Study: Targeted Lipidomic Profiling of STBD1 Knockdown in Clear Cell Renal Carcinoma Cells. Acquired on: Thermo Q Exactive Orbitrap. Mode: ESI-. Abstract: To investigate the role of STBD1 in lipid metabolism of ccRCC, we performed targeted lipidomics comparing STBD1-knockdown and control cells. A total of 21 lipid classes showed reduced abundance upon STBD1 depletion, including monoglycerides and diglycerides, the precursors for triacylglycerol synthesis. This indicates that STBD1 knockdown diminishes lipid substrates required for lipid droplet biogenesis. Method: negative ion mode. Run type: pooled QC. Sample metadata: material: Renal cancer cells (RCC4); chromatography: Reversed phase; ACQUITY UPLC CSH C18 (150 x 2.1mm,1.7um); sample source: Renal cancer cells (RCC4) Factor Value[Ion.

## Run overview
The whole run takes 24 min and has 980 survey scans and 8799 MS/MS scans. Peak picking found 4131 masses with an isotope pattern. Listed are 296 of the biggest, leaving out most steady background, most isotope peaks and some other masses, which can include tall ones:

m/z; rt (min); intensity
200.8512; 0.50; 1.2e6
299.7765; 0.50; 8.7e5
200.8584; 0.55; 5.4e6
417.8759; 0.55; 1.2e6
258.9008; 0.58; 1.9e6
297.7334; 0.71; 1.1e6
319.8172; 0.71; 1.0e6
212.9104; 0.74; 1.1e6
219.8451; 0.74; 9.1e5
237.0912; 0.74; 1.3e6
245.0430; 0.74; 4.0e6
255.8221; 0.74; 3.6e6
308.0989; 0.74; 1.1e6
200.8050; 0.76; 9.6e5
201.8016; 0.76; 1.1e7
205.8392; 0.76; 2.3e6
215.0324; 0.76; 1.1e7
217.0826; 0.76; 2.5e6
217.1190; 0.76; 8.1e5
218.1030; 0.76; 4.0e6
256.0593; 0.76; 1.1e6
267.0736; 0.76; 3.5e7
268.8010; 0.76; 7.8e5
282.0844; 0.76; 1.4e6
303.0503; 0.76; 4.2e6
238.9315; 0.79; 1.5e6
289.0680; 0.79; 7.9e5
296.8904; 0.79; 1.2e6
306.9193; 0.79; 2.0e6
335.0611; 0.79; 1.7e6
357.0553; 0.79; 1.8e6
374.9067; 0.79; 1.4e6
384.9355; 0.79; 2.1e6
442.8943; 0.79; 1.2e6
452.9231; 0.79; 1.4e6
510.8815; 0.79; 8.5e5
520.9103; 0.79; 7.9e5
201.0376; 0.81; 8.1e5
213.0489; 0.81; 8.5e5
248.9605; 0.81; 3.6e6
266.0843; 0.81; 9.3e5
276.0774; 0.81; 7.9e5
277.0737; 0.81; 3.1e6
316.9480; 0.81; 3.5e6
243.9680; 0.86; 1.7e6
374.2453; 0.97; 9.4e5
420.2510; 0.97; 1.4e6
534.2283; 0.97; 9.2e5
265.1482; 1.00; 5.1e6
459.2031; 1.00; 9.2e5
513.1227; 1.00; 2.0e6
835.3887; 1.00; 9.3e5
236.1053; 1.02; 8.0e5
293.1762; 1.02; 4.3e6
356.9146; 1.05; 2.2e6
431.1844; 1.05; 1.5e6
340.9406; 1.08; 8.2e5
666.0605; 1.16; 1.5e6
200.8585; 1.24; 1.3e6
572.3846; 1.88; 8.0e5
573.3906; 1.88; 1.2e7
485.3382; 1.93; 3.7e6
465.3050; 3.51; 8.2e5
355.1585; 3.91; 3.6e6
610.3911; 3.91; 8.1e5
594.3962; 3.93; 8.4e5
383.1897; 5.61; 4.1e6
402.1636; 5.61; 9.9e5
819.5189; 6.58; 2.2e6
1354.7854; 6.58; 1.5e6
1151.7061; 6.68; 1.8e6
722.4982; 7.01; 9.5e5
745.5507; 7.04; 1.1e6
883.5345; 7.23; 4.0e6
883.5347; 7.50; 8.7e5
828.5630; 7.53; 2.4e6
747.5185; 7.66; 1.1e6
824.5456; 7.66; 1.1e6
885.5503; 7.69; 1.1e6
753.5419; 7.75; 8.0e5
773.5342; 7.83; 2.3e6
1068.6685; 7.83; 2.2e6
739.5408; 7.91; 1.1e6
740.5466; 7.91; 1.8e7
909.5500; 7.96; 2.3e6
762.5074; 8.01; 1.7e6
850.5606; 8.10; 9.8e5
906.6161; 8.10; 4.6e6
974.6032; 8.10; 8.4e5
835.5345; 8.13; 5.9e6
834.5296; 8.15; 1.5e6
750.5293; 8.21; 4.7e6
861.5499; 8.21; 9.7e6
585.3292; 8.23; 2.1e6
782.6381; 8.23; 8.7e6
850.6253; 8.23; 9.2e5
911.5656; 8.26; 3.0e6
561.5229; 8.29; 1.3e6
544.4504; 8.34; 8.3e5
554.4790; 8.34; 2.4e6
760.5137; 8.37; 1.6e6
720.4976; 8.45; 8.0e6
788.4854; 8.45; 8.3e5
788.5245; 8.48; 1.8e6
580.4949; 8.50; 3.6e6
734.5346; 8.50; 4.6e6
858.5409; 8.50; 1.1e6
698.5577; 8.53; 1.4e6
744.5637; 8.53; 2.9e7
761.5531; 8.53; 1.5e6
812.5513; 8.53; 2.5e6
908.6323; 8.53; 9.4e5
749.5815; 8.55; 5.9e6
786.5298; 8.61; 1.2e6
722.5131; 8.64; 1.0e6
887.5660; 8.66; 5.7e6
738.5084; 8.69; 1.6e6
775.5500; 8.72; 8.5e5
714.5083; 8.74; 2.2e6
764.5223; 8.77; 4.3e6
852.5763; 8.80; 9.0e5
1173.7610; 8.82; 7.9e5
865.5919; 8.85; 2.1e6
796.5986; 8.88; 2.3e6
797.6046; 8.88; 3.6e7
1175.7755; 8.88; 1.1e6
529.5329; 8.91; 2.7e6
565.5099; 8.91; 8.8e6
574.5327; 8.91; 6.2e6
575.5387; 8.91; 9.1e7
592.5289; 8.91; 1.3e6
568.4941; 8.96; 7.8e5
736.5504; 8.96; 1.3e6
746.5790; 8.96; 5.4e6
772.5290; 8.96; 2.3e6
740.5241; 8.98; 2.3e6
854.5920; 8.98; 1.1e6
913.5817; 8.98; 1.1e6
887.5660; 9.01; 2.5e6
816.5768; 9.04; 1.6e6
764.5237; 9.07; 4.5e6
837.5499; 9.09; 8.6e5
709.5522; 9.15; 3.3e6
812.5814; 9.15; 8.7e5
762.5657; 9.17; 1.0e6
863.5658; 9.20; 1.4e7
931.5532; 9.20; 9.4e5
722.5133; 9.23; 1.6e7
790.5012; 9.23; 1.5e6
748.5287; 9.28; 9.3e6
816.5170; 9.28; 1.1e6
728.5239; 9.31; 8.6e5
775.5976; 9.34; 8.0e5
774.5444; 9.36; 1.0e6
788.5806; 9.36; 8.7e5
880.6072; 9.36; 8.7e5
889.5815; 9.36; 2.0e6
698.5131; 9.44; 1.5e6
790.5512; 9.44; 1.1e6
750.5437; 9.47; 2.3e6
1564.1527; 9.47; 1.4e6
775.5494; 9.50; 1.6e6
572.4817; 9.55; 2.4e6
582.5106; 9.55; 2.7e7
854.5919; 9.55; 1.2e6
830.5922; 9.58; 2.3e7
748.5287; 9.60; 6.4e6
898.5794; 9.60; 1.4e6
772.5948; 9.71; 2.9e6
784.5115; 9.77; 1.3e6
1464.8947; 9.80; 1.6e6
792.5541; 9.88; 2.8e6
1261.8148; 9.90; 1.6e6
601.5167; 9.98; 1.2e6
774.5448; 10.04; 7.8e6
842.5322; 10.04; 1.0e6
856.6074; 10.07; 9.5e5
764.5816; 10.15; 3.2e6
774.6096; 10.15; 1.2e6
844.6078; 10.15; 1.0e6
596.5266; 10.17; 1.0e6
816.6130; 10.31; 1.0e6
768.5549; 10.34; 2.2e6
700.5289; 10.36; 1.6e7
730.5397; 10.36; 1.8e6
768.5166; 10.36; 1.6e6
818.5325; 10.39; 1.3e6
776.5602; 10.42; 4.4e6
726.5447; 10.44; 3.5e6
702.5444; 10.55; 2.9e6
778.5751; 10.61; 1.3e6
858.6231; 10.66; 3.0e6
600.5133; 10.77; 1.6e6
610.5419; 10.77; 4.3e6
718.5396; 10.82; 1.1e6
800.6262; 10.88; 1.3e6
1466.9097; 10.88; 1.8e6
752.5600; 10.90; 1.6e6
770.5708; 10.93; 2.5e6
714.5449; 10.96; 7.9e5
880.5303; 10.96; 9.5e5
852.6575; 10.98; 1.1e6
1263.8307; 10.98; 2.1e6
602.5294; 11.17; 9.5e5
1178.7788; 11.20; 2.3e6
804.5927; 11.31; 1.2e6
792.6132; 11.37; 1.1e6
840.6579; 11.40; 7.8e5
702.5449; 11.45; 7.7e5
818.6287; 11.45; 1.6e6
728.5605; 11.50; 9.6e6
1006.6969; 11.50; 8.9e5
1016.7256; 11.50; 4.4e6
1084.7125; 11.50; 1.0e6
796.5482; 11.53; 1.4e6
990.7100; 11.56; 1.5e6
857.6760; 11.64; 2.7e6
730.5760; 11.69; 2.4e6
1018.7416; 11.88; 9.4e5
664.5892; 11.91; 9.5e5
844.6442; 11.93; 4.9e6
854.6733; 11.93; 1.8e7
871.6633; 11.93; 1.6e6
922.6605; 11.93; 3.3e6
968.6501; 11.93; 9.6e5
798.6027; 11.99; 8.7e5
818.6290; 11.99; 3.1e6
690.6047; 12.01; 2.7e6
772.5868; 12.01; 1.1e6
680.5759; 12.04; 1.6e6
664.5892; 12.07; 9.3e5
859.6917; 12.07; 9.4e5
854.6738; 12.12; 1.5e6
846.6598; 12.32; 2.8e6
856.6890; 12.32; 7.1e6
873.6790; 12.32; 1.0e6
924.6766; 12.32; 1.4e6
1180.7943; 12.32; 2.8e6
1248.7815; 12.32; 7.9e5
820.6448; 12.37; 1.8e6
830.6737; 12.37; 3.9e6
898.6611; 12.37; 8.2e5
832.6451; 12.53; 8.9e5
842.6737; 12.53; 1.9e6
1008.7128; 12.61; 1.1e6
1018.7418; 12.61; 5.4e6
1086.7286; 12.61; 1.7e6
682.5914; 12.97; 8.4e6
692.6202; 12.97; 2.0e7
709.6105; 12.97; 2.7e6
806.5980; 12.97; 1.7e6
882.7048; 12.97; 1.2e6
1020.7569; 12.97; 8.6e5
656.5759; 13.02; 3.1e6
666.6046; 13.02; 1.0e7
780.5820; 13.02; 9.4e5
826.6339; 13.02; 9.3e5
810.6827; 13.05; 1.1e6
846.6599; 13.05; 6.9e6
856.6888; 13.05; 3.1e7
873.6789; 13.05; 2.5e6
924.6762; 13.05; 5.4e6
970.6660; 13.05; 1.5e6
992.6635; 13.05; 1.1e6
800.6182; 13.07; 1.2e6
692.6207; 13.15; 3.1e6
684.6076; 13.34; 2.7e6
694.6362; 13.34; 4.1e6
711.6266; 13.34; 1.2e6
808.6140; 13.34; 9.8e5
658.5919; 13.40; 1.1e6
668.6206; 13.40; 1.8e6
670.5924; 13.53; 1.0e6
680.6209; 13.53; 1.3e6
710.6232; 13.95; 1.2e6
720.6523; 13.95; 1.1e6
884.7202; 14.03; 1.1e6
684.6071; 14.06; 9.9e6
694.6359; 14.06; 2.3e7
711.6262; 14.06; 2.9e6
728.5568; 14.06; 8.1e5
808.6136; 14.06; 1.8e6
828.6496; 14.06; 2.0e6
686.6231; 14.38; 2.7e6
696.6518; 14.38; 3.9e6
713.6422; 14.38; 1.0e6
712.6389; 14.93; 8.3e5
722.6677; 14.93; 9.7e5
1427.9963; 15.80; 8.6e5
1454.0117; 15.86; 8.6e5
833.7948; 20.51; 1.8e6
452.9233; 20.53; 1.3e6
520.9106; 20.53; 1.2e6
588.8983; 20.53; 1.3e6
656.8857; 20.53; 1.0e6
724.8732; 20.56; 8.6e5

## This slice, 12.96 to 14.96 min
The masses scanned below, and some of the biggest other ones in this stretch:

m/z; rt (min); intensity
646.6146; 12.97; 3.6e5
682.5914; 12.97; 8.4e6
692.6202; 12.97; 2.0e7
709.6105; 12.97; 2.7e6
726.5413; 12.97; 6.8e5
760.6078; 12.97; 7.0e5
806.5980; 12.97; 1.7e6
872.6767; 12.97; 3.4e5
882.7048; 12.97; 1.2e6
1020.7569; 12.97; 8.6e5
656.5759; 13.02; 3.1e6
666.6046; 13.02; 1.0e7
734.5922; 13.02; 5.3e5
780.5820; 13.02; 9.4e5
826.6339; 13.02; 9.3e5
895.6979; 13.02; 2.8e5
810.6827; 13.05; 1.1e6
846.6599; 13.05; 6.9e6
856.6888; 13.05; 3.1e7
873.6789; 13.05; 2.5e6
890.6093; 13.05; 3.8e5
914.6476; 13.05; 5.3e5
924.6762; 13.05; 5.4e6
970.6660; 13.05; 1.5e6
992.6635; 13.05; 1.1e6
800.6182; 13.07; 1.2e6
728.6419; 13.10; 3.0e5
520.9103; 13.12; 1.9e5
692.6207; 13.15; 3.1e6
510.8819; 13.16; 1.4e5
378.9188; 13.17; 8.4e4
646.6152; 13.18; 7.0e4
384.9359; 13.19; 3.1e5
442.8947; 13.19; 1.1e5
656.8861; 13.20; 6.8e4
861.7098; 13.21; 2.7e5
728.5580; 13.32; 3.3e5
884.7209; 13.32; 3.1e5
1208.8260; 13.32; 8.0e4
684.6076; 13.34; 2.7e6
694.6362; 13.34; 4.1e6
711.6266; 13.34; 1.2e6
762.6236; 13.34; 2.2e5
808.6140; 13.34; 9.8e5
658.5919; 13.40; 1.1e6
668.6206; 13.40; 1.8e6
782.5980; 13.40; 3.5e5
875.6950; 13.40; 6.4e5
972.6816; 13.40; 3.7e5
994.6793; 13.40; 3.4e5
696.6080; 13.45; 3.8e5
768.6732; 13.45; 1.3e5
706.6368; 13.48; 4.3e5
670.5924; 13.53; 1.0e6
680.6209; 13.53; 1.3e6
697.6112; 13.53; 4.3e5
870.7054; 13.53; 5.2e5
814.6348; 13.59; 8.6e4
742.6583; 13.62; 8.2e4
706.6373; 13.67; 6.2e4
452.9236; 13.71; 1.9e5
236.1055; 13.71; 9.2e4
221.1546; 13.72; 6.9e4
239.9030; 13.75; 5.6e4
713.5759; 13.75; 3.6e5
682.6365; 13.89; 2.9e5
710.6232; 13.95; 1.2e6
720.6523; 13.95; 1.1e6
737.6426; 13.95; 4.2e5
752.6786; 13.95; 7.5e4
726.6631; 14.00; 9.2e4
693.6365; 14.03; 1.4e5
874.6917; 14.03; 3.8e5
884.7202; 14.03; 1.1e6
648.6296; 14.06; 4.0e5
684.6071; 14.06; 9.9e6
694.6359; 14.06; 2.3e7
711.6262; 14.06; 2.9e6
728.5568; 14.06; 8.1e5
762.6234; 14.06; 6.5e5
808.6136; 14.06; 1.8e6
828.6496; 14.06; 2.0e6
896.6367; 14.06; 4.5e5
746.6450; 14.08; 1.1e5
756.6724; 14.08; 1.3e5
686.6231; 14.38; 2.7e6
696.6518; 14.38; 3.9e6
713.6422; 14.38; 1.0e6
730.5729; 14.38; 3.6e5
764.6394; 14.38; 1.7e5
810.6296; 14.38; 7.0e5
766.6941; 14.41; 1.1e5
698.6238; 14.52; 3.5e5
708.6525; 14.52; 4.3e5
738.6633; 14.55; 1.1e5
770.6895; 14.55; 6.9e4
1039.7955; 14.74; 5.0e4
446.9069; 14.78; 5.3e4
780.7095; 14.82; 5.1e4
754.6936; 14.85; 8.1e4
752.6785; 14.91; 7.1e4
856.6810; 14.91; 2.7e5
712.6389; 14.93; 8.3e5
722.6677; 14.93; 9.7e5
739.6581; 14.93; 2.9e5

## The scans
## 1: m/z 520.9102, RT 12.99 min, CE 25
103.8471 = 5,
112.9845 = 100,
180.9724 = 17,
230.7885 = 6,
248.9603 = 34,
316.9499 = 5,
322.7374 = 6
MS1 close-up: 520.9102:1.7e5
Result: Likely inorganic or metal-containing ion.

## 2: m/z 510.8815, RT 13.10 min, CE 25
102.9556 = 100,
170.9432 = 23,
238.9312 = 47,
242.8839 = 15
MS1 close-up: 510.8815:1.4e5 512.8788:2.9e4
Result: Likely inorganic or metal-containing ion.

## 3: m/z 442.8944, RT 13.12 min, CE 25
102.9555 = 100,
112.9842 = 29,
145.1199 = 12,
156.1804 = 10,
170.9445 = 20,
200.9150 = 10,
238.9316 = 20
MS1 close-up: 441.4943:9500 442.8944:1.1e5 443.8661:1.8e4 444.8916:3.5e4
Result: Likely inorganic or metal-containing ion.

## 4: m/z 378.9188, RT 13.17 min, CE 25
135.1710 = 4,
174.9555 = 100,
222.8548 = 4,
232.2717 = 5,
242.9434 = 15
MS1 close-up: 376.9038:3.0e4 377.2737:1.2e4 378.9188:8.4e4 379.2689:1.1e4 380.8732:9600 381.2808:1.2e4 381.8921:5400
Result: Likely inorganic or metal-containing ion.

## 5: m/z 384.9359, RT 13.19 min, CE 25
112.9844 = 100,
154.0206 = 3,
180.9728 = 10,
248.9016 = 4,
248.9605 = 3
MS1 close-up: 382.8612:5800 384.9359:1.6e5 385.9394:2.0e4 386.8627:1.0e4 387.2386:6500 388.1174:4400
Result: Likely salt cluster ion: C6O6F9Na2-.

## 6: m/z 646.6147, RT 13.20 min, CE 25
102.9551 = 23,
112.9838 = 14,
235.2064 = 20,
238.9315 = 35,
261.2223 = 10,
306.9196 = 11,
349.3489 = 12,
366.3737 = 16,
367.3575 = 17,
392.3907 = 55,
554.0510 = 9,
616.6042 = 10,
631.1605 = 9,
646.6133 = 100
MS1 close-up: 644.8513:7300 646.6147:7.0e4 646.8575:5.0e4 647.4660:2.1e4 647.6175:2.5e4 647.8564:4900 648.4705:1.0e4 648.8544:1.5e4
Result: Tentatively the lipid Cer 42:2;O2 (C42H81NO3, [M-H]-).

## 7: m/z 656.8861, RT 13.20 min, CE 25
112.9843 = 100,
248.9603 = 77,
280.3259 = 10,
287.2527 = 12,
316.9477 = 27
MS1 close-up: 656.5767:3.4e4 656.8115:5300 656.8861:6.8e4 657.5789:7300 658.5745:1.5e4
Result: Likely inorganic or metal-containing ion.

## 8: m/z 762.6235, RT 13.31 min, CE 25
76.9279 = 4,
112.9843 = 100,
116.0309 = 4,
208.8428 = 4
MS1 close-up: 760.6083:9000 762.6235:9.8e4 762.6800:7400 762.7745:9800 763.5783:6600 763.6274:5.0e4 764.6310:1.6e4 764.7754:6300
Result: The ion is C44H83F3NO5-. Another ion of the same compound would help confirm this.

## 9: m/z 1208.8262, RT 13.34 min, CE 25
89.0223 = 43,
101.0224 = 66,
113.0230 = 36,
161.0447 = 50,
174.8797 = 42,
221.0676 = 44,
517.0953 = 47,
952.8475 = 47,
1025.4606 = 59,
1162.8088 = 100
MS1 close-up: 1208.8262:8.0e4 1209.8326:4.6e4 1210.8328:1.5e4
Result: Ion C63H118NO20-, likely [M+HCOO]- of C62H117NO18; structure open.

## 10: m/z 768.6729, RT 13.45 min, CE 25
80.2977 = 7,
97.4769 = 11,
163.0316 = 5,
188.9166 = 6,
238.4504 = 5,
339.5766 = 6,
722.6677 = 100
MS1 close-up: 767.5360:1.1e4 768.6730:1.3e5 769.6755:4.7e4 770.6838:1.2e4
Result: The ion is C46H90NO7-.
Fragment ions: 722.6677 C45H88NO5- loss of CH2O2

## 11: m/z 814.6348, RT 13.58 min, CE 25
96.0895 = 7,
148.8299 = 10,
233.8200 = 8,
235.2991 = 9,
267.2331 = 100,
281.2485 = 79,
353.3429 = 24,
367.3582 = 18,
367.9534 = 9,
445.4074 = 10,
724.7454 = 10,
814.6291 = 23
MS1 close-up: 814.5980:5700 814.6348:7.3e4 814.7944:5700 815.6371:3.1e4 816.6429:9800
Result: Probably PE 41:1, C46H90NO8P, as [M-H]-. This scan alone may not settle the call.
Fragment ions: 814.6291 C46H89NO8P- precursor; 367.3582 C24H47O2-; 353.3429 C23H45O2-; 281.2485 C18H33O2-; 267.2331 C17H31O2-

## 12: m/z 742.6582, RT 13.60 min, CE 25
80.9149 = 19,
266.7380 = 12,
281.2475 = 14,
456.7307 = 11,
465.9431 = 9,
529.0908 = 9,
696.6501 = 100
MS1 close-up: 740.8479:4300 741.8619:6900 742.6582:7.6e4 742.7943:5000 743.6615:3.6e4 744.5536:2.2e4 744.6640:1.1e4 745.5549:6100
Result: Tentative composition C44H88NO7-. Likely class: Sphingolipids. This scan alone may not settle the call.
Fragment ions: 696.6501 C43H86NO5- loss of CH2O2

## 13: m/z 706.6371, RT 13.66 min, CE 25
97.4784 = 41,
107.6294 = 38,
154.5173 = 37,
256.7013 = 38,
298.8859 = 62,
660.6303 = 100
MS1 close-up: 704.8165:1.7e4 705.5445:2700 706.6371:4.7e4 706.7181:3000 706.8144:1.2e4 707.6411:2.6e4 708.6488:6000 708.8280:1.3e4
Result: Tentative composition C44H84NO5-. This scan alone may not settle the call. Some main peaks are unassigned, so the spectrum may be mixed.

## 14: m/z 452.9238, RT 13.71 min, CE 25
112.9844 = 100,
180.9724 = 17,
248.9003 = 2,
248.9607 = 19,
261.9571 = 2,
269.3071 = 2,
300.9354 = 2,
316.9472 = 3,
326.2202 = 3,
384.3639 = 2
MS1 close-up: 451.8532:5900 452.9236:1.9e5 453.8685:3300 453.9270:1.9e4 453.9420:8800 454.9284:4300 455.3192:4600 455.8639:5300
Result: Likely inorganic or metal-containing ion.

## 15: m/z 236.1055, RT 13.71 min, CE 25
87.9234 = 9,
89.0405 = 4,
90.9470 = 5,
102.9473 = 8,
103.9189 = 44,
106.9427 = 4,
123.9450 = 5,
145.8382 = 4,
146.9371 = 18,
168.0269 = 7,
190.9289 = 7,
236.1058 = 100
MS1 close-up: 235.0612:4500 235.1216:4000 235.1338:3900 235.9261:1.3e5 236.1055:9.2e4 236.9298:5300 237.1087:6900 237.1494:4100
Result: Likely inorganic or metal-containing ion. The spectrum may be mixed.

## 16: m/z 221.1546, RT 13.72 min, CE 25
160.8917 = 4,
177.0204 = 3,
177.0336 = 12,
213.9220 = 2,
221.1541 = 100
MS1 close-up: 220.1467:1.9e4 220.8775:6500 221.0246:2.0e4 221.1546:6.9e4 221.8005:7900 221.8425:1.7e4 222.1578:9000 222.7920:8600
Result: Tentative composition C14H21O2-.

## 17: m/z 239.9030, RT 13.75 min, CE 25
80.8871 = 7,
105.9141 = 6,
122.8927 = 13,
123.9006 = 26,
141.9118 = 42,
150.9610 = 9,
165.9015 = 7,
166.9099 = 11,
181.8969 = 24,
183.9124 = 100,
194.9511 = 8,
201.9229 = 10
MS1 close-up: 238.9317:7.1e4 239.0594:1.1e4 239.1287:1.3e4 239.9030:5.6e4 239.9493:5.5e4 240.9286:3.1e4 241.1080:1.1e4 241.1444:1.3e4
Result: Likely inorganic or metal-containing ion. The spectrum may be mixed.

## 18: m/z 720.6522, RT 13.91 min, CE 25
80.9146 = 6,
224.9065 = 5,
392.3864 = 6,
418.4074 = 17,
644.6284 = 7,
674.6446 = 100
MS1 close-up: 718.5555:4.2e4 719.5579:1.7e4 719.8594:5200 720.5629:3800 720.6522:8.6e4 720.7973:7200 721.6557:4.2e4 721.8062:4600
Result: The ion is C45H86NO5-. This scan alone may not settle the call.
Fragment ions: 674.6446 C44H84NO3- loss of CH2O2

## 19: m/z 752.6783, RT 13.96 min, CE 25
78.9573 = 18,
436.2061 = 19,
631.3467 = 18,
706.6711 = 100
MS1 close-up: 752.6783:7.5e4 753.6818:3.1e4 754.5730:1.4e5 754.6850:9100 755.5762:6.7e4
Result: Tentative composition C46H90NO6-. Likely class: Sphingolipids.
Fragment ions: 706.6711 C45H88NO4- loss of CH2O2

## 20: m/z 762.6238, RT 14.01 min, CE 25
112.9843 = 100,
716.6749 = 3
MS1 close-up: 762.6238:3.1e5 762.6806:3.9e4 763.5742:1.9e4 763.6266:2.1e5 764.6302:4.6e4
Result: The ion is C44H85NNaO7-. Another ion of the same compound would help confirm this.

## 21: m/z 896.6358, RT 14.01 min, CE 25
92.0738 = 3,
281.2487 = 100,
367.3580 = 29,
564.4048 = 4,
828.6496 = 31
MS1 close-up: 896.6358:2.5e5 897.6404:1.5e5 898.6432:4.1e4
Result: Probably PE 42:1, C47H92NO8P, as [M-H+HCOONa]-. Another ion of the same compound would help confirm this.
Fragment ions: 828.6496 C47H91NO8P- loss of CHNaO2; 367.3580 C24H47O2-; 281.2487 C18H33O2-

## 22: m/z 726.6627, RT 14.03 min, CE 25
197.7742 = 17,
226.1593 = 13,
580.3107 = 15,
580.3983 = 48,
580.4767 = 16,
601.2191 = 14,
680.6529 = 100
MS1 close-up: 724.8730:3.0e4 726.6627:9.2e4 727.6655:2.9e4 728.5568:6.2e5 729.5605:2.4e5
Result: Tentative composition C44H88NO6-.

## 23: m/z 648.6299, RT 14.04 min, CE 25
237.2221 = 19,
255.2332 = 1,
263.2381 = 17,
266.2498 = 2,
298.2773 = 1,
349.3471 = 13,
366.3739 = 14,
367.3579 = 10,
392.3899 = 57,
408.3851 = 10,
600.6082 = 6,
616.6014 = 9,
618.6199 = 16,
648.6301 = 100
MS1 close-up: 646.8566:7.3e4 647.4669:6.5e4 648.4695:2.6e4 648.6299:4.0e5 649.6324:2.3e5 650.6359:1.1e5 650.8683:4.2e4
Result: Level 3: C42H83NO3 | [M-H]- | Cer 42:1;O2 or isomer. Compound class: ceramide.
Fragment ions: 648.6301 C42H82NO3- precursor; 408.3851 C26H50NO2-; 392.3899 C26H50NO-; 367.3579 C24H47O2-; 366.3739 C24H48NO-; 349.3471 C24H45O-; 263.2381 C18H31O-; 237.2221 C16H29O-

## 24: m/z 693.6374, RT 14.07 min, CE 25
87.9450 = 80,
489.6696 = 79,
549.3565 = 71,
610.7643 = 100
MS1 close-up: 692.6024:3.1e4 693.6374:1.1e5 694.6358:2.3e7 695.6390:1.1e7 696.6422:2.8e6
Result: Likely inorganic or metal-containing ion.

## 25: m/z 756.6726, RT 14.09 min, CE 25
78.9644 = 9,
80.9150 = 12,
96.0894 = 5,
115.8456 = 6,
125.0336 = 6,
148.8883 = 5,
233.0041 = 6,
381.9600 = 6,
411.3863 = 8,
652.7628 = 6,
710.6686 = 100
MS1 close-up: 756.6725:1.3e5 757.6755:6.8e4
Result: The ion is C45H90NO7-. This scan alone may not settle the call.

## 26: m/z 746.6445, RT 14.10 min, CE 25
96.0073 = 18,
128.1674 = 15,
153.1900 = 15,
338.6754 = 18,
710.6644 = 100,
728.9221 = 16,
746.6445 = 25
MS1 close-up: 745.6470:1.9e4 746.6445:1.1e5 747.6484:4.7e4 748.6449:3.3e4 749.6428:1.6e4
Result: Candidate ion formulas, none certain: C44H89ClNO5-, score 0.22.

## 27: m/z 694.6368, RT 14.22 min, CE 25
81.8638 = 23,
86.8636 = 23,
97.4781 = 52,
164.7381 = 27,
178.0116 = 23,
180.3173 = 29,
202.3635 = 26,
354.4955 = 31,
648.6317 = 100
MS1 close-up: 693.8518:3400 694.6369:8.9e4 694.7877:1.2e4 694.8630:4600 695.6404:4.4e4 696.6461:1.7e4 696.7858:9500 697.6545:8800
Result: Elutes with scan 23, and together they fit one molecule, C42H83NO3, as [M-H]- there and [M+HCOO]- here. The ion is then C43H84NO5-.

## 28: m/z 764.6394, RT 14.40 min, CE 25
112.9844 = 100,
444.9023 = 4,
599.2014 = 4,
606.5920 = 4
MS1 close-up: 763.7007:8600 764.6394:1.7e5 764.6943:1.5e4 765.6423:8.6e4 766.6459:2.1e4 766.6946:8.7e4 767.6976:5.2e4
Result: Tentative composition C44H85F3NO5-. Another ion of the same compound would help confirm this.

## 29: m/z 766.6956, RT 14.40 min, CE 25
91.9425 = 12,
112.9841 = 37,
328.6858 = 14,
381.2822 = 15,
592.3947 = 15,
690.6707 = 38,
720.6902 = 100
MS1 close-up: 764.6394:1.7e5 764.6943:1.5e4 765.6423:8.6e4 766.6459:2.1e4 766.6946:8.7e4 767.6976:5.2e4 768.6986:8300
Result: The ion is C47H92NO6-. This scan alone may not settle the call.

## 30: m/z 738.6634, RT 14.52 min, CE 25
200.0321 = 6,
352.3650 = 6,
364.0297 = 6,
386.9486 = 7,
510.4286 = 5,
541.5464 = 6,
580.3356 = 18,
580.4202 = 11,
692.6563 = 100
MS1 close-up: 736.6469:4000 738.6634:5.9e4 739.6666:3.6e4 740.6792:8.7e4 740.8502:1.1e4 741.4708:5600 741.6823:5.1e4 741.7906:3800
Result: Candidate ion formulas, none certain: C45H88NO6-, score 0.51. Precursor loses CH2O2 to 692.6563.

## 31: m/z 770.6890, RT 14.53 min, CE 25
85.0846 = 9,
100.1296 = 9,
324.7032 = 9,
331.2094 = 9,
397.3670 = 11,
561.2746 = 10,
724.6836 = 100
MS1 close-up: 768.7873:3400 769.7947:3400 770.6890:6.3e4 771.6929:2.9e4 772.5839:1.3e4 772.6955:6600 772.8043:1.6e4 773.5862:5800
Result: Tentative composition C46H92NO7-. Likely class: Sphingolipids.
Fragment ions: 724.6836 C45H90NO5- loss of CH2O2

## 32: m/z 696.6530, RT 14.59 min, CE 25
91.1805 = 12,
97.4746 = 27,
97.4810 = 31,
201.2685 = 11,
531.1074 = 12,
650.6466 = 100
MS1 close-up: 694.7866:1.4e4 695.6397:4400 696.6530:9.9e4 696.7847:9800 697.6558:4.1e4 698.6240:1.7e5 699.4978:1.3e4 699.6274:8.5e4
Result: The ion is C43H86NO5-. Likely class: Sphingolipids. This scan alone may not settle the call.
Fragment ions: 650.6466 C42H84NO3- loss of CH2O2

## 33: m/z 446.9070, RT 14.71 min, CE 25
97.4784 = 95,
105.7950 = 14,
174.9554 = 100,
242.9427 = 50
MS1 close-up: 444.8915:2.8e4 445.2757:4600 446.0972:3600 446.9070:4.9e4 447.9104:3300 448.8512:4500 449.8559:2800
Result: Likely inorganic or metal-containing ion. This scan alone may not settle the call.

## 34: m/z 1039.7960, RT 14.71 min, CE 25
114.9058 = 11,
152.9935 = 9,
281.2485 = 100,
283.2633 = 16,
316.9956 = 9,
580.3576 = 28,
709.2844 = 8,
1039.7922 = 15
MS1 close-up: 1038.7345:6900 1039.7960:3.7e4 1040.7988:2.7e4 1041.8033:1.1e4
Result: Ion C60H112O11P-, likely [M-H]- of C60H113O11P; structure open. This scan alone may not settle the call.
Fragment ions: 1039.7922 C60H112O11P- precursor; 283.2633 C18H35O2-; 281.2485 C18H33O2-
Ranked candidates for C60H113O11P [M-H]-: CCCCCCCCC=CCCCCCCCC(=O)OC(CO)COP(=O)(O)OCC(COC(=O)CCCCCCCCCCCCCCCCC)OC(=O)CCCCCCCC=CCCCCCCCC, p=0.09; CCCCCCCCC=CCCCCCCCC(=O)OCC(COP(=O)(O)OCC(CO)OC(=O)CCCCCCCCCCCCCCCCC)OC(=O)CCCCCCCC=CCCCCCCCC, p=0.05; not listed, p=0.86

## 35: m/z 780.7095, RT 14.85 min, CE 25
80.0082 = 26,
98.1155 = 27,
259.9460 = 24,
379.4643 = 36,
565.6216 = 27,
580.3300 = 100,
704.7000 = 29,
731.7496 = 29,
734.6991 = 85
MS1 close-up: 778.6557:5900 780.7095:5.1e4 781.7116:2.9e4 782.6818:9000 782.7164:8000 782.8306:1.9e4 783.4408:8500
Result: Tentative composition C48H94NO6-. Some main peaks are unassigned, so the spectrum may be mixed.

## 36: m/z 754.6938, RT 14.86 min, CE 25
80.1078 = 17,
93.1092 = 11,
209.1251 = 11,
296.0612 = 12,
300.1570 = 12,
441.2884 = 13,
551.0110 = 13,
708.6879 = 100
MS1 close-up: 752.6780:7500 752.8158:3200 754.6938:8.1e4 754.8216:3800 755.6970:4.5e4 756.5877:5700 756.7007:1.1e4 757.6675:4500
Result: Tentative composition C46H92NO6-. Likely class: Sphingolipids.
Fragment ions: 708.6879 C45H90NO4- loss of CH2O2

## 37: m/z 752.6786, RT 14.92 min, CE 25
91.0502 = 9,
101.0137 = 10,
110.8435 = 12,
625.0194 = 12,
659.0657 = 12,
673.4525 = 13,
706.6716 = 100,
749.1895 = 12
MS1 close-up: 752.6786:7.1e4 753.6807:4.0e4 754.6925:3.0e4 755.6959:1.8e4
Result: Tentative composition C46H90NO6-. Likely class: Sphingolipids.
Fragment ions: 706.6716 C45H88NO4- loss of CH2O2

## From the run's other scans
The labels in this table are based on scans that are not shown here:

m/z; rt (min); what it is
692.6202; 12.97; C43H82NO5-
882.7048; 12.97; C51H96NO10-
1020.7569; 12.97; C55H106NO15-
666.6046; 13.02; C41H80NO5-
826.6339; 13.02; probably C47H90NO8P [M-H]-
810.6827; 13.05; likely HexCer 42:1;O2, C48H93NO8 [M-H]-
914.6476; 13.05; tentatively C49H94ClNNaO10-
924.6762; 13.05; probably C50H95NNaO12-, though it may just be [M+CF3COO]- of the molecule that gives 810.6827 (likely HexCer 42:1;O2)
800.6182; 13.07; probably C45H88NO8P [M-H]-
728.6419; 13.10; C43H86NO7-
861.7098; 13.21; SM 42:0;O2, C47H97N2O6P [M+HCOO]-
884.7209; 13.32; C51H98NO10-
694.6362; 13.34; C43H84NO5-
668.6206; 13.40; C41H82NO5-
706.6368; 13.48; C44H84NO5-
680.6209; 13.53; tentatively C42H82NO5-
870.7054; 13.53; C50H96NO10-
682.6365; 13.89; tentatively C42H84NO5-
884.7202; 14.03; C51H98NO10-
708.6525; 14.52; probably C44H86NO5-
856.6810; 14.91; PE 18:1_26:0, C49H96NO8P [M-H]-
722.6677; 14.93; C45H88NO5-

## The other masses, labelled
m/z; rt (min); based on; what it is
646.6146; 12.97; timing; probably [M-H]- of the molecule that gives 692.6202 (C42H81NO3)
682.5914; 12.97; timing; probably [M+Cl]- of the molecule that gives 692.6202 (C42H81NO3)
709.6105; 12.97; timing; probably [M+NO3]- of the molecule that gives 692.6202 (C42H81NO3)
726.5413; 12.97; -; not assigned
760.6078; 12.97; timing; probably [M+HCOO+HCOONa]- of the molecule that gives 692.6202 (C42H81NO3)
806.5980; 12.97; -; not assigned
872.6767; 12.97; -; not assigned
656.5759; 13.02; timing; probably [M+Cl]- of the molecule that gives 666.6046 (C40H79NO3)
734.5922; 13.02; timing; probably [M+HCOO+HCOONa]- of the molecule that gives 666.6046 (C40H79NO3)
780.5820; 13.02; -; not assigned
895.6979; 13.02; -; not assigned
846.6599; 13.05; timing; probably [M+Cl]- of the molecule that gives 810.6827 (likely HexCer 42:1;O2)
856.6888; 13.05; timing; probably [M+HCOO]- of the molecule that gives 810.6827 (likely HexCer 42:1;O2)
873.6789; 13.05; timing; probably [M+NO3]- of the molecule that gives 810.6827 (likely HexCer 42:1;O2)
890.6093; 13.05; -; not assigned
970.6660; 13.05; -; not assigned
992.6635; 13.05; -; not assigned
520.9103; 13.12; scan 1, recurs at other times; probably an inorganic or metal-containing ion (perhaps background, or a peak's tail)
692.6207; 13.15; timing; probably [M+HCOO]- of the molecule that gives 646.6152 (tentatively Cer 42:2;O2)
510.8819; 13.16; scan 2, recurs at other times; probably an inorganic or metal-containing ion (perhaps background, or a peak's tail)
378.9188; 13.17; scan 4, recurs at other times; probably an inorganic or metal-containing ion (perhaps background, or a peak's tail)
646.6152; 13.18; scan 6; tentatively Cer 42:2;O2, C42H81NO3 [M-H]-
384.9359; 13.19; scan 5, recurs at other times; probably a salt cluster ion (perhaps background, or a peak's tail)
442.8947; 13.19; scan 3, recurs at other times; probably an inorganic or metal-containing ion (perhaps background, or a peak's tail)
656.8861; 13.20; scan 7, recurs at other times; probably an inorganic or metal-containing ion (perhaps background, or a peak's tail)
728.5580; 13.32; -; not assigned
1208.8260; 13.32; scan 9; probably C62H117NO18 [M+HCOO]-
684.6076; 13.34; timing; probably [M+Cl]- of the molecule that gives 694.6362 (C42H83NO3)
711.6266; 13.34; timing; probably [M+NO3]- of the molecule that gives 694.6362 (C42H83NO3)
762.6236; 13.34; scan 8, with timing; probably C44H83F3NO5-, though it may just be [M+HCOO+HCOONa]- of the molecule that gives 694.6362 (C42H83NO3)
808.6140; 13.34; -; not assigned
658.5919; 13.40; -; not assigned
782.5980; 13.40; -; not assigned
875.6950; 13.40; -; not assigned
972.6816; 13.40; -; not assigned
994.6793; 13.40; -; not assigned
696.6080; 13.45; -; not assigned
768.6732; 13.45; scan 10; C46H90NO7-
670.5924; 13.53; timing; probably [M+Cl]- of the molecule that gives 680.6209 (tentatively C41H81NO3)
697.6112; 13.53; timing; probably [M+NO3]- of the molecule that gives 680.6209 (tentatively C41H81NO3)
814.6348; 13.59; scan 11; likely PE 41:1, C46H90NO8P [M-H]-
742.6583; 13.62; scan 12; tentatively C44H88NO7-
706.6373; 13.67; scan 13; tentatively C44H84NO5- (the spectrum may be mixed)
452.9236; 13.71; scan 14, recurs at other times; probably an inorganic or metal-containing ion (perhaps background, or a peak's tail)
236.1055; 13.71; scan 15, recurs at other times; probably an inorganic or metal-containing ion (perhaps background, or a peak's tail)
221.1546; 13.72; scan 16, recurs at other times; tentatively C14H21O2- (perhaps background, or a peak's tail)
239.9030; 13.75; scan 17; probably an inorganic or metal-containing ion
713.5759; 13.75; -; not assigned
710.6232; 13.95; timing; probably [M+Cl]- of the molecule that gives 720.6523 (C44H85NO3)
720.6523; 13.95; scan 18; probably C45H86NO5-, which with 710.6232 and 737.6426 fits [M+HCOO]- of C44H85NO3
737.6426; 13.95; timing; probably [M+NO3]- of the molecule that gives 720.6523 (C44H85NO3)
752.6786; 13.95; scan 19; tentatively C46H90NO6-
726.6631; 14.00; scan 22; tentatively C44H88NO6-
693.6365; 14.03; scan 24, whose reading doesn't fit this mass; not assigned
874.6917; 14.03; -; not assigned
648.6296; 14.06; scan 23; tentatively Cer 42:1;O2 or an isomer, C42H83NO3 [M-H]-
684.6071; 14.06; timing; probably [M+Cl]- of the molecule that gives 648.6296 (tentatively Cer 42:1;O2 or an isomer)
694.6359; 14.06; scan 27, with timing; probably [M+HCOO]- of the molecule that gives 648.6296 (tentatively Cer 42:1;O2 or an isomer)
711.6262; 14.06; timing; probably [M+NO3]- of the molecule that gives 648.6296 (tentatively Cer 42:1;O2 or an isomer)
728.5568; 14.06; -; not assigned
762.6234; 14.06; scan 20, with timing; probably C44H85NNaO7-, though it may just be [M+CF3COO]- of the molecule that gives 648.6296 (tentatively Cer 42:1;O2 or an isomer)
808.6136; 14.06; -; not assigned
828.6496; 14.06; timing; probably [M-H]- of the molecule that gives 896.6367 (likely PE 42:1)
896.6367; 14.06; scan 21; likely PE 42:1, C47H92NO8P [M-H+HCOONa]-
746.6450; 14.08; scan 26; not assigned
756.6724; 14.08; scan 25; probably C45H90NO7-
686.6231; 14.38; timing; probably [M+Cl]- of the molecule that gives 696.6518 (C42H85NO3)
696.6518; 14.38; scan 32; probably C43H86NO5-, which with 686.6231 and 713.6422 fits [M+HCOO]- of C42H85NO3
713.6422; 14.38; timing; probably [M+NO3]- of the molecule that gives 696.6518 (C42H85NO3)
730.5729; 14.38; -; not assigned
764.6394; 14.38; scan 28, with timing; tentatively C44H85F3NO5-, though it may just be [M+HCOO+HCOONa]- of the molecule that gives 696.6518 (C42H85NO3)
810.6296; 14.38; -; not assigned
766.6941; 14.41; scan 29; probably C47H92NO6-
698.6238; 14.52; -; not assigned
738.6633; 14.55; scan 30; not assigned
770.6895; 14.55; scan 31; tentatively C46H92NO7-
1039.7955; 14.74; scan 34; probably C60H113O11P [M-H]-
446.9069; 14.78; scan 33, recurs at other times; probably an inorganic or metal-containing ion (perhaps background, or a peak's tail)
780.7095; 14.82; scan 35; tentatively C48H94NO6- (the spectrum may be mixed)
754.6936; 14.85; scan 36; tentatively C46H92NO6-
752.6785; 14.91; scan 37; tentatively C46H90NO6-
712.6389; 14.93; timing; probably [M+Cl]- of the molecule that gives 722.6677 (C44H87NO3)
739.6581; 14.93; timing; probably [M+NO3]- of the molecule that gives 722.6677 (C44H87NO3)

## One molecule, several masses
- At 12.97 min, 5 masses probably come from one molecule, C42H81NO3: 692.6202 [M+HCOO]-, 646.6146 [M-H]-, 682.5914 [M+Cl]-, 709.6105 [M+NO3]- and 760.6078 [M+HCOO+HCOONa]-.
- At 13.02 min, 3 masses probably come from one molecule, C40H79NO3: 666.6046 [M+HCOO]-, 656.5759 [M+Cl]- and 734.5922 [M+HCOO+HCOONa]-.
- At 13.05 min, 4 masses probably come from one molecule, likely HexCer 42:1;O2 (C48H93NO8): 810.6827 [M-H]-, 856.6888 [M+HCOO]-, 846.6599 [M+Cl]- and 873.6789 [M+NO3]-.
- At 13.18 min, 2 masses probably come from one molecule, tentatively Cer 42:2;O2 (C42H81NO3): 646.6152 [M-H]- and 692.6207 [M+HCOO]-.
- At 13.34 min, 3 masses probably come from one molecule, C42H83NO3: 694.6362 [M+HCOO]-, 684.6076 [M+Cl]- and 711.6266 [M+NO3]-.
- At 13.53 min, 3 masses probably come from one molecule, C41H81NO3: 680.6209 [M+HCOO]-, 670.5924 [M+Cl]- and 697.6112 [M+NO3]-.
- At 13.95 min, 3 masses probably come from one molecule, C44H85NO3: 720.6523 [M+HCOO]-, 710.6232 [M+Cl]- and 737.6426 [M+NO3]-.
- At 14.06 min, 2 masses probably come from one molecule, likely PE 42:1 (C47H92NO8P): 896.6367 [M-H+HCOONa]- and 828.6496 [M-H]-.
- At 14.06 min, 4 masses probably come from one molecule, tentatively Cer 42:1;O2 or an isomer (C42H83NO3): 648.6296 [M-H]-, 694.6359 [M+HCOO]-, 684.6071 [M+Cl]- and 711.6262 [M+NO3]-.
- At 14.38 min, 3 masses probably come from one molecule, C42H85NO3: 696.6518 [M+HCOO]-, 686.6231 [M+Cl]- and 713.6422 [M+NO3]-.
- At 14.93 min, 3 masses probably come from one molecule, C44H87NO3: 722.6677 [M+HCOO]-, 712.6389 [M+Cl]- and 739.6581 [M+NO3]-.